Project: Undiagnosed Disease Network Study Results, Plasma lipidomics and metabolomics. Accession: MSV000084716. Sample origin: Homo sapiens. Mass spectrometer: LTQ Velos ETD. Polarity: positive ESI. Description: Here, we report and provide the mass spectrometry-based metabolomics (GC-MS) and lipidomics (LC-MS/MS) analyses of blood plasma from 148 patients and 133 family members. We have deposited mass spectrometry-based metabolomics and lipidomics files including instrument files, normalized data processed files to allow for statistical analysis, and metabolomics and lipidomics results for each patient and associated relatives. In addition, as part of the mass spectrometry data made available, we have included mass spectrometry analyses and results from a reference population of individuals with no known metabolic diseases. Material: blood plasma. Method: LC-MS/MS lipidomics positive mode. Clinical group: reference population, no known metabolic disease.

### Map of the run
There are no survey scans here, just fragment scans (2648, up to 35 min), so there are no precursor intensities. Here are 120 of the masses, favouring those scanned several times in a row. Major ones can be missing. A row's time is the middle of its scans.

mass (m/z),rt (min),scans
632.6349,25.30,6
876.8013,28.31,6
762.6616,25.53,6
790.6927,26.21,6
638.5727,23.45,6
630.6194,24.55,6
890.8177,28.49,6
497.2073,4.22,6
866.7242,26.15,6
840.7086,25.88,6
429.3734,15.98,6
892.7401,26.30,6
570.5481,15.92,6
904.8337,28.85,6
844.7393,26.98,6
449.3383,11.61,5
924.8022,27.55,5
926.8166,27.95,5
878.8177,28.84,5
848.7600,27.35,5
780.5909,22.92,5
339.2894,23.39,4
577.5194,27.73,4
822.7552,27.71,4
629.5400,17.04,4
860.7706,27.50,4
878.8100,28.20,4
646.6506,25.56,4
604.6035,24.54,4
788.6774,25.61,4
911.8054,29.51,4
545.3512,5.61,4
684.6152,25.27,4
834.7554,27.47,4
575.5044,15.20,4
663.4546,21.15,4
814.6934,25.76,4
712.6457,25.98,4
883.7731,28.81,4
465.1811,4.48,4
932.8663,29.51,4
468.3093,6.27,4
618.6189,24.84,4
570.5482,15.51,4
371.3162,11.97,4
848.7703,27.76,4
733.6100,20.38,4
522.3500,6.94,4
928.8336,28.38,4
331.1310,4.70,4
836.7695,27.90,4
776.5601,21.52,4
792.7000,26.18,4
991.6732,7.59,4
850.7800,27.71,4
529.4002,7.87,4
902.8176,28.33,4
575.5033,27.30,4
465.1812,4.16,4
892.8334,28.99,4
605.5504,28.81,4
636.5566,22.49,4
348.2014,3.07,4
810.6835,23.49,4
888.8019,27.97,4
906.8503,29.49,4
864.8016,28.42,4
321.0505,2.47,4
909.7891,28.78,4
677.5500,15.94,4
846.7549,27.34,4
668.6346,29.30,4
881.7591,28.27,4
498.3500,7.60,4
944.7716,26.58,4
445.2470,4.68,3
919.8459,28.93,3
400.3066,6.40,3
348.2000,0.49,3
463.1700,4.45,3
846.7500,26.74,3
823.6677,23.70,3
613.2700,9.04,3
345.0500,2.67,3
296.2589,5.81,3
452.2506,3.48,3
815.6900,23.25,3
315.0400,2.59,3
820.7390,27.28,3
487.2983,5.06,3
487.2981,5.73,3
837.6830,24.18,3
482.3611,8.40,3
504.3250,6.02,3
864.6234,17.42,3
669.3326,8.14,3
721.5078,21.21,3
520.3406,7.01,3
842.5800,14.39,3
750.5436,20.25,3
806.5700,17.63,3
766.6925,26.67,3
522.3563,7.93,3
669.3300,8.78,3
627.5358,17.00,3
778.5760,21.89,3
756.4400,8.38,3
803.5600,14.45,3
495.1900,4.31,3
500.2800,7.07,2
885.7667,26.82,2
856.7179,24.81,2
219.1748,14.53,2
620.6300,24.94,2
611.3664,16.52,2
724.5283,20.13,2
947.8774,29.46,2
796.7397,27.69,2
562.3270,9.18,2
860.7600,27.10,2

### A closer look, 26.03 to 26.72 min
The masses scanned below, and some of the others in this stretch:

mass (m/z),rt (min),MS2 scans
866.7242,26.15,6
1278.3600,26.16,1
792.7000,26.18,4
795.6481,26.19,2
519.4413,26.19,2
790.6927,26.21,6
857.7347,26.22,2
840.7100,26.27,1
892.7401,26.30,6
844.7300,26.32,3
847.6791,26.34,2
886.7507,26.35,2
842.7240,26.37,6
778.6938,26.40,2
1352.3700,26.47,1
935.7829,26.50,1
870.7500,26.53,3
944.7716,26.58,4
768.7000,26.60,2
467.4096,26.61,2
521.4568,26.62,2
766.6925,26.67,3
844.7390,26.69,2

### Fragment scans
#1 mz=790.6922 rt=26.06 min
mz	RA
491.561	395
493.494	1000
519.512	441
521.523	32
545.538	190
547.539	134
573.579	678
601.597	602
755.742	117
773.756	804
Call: The ion is C49H92NO6+. This scan alone may not settle the call.

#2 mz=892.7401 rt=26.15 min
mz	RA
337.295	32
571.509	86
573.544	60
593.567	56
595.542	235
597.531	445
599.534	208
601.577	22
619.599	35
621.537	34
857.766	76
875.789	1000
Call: Ion formula probably C57H98NO6+. Some main peaks are unassigned, so the spectrum may be mixed.

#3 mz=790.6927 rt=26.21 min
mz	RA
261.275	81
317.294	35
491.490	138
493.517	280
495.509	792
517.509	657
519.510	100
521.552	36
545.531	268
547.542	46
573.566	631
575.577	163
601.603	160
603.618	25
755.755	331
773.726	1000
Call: Ion formula probably C49H92NO6+. This scan alone may not settle the call.

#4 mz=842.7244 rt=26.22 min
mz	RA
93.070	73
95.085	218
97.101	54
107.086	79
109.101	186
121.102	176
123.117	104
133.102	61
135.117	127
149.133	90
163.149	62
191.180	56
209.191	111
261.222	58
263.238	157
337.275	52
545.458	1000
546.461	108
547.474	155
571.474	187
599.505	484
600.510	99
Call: Lipid: TG 50:5 (C53H92O6, [M+NH4]+). Sum composition; the individual chains are not resolved.
Peak assignments:
- 93.070: C7H9+
- 95.085: C7H11+
- 97.101: C7H13+
- 107.086: C8H11+
- 109.101: C8H13+
- 121.102: C9H13+
- 123.117: C9H15+
- 133.102: C10H13+
- 135.117: C10H15+
- 149.133: C11H17+
- 163.149: C12H19+
- 191.180: C14H23+
- 209.191: C14H25O+
- 261.222: C18H29O+
- 263.238: C18H31O+
- 337.275: C21H37O3+
- 545.458: C35H61O4+
- 547.474: C35H63O4+
- 571.474: C37H63O4+
- 599.505: C39H67O4+

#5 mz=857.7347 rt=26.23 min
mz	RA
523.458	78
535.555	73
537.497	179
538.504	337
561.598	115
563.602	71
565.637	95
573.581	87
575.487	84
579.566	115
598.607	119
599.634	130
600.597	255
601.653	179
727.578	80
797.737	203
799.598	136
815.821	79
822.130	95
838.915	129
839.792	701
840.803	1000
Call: Ion formula probably C53H97N2O6+. This ion alone may not settle the call.

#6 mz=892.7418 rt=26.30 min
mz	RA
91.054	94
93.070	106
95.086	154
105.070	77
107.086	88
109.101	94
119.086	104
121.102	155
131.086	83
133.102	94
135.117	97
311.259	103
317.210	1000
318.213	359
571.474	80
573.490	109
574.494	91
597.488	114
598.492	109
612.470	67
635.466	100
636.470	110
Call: The ion is C57H98NO6+.

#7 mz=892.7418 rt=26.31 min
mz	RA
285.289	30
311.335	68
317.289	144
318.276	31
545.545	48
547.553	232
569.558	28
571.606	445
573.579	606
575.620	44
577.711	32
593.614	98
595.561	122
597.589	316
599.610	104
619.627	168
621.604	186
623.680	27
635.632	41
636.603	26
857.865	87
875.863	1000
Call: Ion formula probably C57H98NO6+. This scan alone may not settle the call.

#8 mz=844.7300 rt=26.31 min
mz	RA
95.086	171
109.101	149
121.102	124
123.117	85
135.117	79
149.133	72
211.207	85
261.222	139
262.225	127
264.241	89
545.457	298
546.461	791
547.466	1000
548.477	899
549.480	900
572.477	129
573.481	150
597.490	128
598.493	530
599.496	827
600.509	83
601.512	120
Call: Ion formula probably C53H96NO6+. The selected precursor is its M+2 isotope peak.

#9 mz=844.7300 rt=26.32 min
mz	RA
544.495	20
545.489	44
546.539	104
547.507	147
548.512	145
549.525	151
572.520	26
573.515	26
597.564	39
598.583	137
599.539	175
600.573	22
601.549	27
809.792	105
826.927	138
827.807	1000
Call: Ion formula probably C53H96NO6+. The selected precursor is its M+2 isotope peak.

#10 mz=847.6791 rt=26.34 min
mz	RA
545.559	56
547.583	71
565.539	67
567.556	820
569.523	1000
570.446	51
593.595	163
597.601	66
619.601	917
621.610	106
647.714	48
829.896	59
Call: Comes out with scan 4, and the two masses fit one molecule, C53H92O6, as [M+NH4]+ there and [M+Na]+ here. The ion is then C53H92NaO6+.

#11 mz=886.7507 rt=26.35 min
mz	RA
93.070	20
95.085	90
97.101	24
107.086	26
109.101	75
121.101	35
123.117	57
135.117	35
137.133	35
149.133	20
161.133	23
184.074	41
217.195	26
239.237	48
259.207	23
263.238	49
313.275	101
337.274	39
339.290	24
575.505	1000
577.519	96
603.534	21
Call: C55H100NO7+; most likely C55H96O7 as [M+NH4]+. No structure assigned. (p = 0.89). Class: Glycerolipids.
Peak assignments:
- 95.085: C7H11+
- 109.101: C8H13+
- 123.117: C9H15+
- 239.237: C16H31O+
- 263.238: C18H31O+
- 313.275: C19H37O3+
- 575.505: C37H67O4+
- 577.519: C37H69O4+

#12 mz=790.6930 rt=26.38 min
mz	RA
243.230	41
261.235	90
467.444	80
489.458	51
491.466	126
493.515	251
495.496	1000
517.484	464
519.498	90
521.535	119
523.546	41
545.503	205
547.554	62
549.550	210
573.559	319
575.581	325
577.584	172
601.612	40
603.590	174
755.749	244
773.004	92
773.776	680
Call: Ion formula probably C49H92NO6+.

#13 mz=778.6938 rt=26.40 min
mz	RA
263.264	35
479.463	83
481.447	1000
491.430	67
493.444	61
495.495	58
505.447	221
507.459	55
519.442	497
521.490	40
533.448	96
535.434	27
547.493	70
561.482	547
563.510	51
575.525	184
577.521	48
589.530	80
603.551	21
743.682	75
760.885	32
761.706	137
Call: Ion formula probably C48H92NO6+.

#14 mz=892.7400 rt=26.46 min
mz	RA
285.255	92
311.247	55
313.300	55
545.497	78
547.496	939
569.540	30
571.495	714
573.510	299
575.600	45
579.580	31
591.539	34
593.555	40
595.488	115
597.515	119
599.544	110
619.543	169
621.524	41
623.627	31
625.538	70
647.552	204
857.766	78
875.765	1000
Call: Ion formula probably C57H98NO6+. (p = 0.80).
Peak assignments:
- 547.496: C32H67O6+
- 571.495: C34H67O6+
- 573.510: C34H69O6+
- 597.515: C39H67NO3+•
- 621.524: C42H69O3+
- 647.552: C40H73NO5+•

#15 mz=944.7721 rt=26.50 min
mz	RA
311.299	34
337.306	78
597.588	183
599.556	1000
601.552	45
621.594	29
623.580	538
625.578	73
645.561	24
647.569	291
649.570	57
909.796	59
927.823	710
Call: Ion formula probably C61H102NO6+.
Peak assignments:
- 597.588: C41H75NO+•
- 599.556: C44H71+
- 623.580: C43H75O2+
- 625.578: C39H77O5+

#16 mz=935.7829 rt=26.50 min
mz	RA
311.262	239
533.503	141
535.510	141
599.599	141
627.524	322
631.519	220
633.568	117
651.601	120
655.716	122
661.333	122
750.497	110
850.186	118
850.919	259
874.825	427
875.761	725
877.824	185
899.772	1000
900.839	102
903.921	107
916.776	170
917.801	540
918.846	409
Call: Ion formula probably C59H103N2O6+. This ion alone may not settle the call.

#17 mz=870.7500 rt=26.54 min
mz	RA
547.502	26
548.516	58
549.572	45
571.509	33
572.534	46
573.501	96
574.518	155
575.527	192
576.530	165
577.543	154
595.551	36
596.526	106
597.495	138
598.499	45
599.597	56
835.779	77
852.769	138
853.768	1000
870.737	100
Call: Ion formula probably C55H98NO6+. The selected precursor is its M+2 isotope peak.

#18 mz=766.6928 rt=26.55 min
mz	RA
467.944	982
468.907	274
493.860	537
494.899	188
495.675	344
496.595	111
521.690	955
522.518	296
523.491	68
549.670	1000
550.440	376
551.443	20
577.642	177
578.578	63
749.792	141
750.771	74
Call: The ion is C47H92NO6+. This scan alone may not settle the call. Some main peaks are unassigned, so the spectrum may be mixed.

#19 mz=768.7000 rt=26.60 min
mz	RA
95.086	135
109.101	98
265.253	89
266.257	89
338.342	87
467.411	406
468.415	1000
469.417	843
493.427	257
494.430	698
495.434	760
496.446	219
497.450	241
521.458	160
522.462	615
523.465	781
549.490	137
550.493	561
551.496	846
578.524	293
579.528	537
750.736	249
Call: Ion formula probably C47H92NO6+. The selected precursor is its M+2 isotope peak.

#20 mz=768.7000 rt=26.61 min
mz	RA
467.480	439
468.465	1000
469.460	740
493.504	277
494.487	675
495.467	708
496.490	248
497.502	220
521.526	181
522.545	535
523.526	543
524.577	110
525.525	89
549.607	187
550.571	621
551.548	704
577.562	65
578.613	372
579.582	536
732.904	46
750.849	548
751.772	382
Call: Ion formula probably C47H92NO6+. The selected precursor is its M+2 isotope peak.

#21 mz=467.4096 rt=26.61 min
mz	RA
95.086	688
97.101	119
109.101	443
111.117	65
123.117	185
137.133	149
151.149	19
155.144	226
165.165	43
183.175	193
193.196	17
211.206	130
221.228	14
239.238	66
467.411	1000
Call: Ion formula probably C29H55O4+. (p = 0.66). Class: Glycerolipids.
Peak assignments:
- 95.086: C7H11+
- 97.101: C7H13+
- 109.101: C8H13+
- 111.117: C8H15+
- 123.117: C9H15+
- 137.133: C10H17+
- 155.144: C10H19O+
- 165.165: C12H21+
- 183.175: C12H23O+
- 211.206: C14H27O+
- 239.238: C16H31O+
- 467.411: C29H55O4+ (precursor)

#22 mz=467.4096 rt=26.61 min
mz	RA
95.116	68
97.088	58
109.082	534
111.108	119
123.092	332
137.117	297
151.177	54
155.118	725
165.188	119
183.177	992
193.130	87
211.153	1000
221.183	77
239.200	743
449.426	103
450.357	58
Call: Small ions: 155.118 C8H15N2O+, 123.092 C7H11N2+. Formula: undetermined. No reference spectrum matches.

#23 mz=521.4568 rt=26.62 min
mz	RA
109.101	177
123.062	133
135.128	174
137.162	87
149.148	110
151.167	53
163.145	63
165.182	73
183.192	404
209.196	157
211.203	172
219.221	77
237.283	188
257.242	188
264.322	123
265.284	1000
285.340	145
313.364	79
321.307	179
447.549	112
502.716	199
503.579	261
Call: The ion is C33H61O4+. This scan alone may not settle the call.

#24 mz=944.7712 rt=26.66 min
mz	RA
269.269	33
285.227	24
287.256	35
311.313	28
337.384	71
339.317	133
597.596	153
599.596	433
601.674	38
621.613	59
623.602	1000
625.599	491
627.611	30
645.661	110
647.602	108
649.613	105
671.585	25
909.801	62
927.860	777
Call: Ion formula probably C61H102NO6+. This scan alone may not settle the call. (p = 0.75).
Peak assignments:
- 337.384: C24H49+
- 597.596: C42H77O+
- 623.602: C43H77NO+•
- 647.602: C45H77NO+•
- 649.613: C42H81O4+

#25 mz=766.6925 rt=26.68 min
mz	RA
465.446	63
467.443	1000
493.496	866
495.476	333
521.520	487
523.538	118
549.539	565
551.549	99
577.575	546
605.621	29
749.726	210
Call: The ion is C47H92NO6+. This scan alone may not settle the call.

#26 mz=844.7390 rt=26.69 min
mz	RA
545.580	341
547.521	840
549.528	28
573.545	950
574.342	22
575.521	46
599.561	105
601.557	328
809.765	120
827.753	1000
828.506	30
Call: Ion formula probably C53H98NO6+. This scan alone may not settle the call.

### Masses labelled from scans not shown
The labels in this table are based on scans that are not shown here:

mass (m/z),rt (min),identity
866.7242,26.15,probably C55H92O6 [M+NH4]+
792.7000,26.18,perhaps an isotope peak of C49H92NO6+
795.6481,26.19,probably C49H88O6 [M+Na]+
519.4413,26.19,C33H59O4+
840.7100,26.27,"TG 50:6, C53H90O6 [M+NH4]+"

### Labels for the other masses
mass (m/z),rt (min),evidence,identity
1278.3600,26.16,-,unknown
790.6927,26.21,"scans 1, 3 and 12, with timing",probably [M+NH4]+ of the molecule that gives 795.6481 (C49H88O6)
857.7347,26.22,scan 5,tentatively C53H97N2O6+
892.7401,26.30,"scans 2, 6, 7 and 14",tentatively C57H98NO6+ (the spectrum may be mixed)
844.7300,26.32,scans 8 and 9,perhaps an isotope peak of C53H96NO6+
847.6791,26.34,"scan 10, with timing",probably [M+Na]+ of the molecule that gives 842.7240 (TG 50:5)
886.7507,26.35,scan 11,probably C55H96O7 [M+NH4]+
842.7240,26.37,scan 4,"TG 50:5, C53H92O6 [M+NH4]+"
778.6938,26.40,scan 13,tentatively C48H92NO6+
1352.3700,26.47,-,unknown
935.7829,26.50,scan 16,tentatively C59H103N2O6+
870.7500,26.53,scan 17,perhaps an isotope peak of C55H98NO6+
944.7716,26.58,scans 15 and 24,tentatively C61H102NO6+
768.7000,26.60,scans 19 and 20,perhaps an isotope peak of C47H92NO6+
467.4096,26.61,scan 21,tentatively C29H55O4+
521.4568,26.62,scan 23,probably C33H61O4+
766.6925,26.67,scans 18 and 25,probably C47H92NO6+ (the spectrum may be mixed)
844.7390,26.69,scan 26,tentatively C53H98NO6+

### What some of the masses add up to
- At 26.19 min, 2 masses probably come from one molecule, C49H88O6: 795.6481 [M+Na]+ and 790.6927 [M+NH4]+.
- At 26.37 min, 2 masses probably come from one molecule, TG 50:5 (C53H92O6): 842.7240 [M+NH4]+ and 847.6791 [M+Na]+.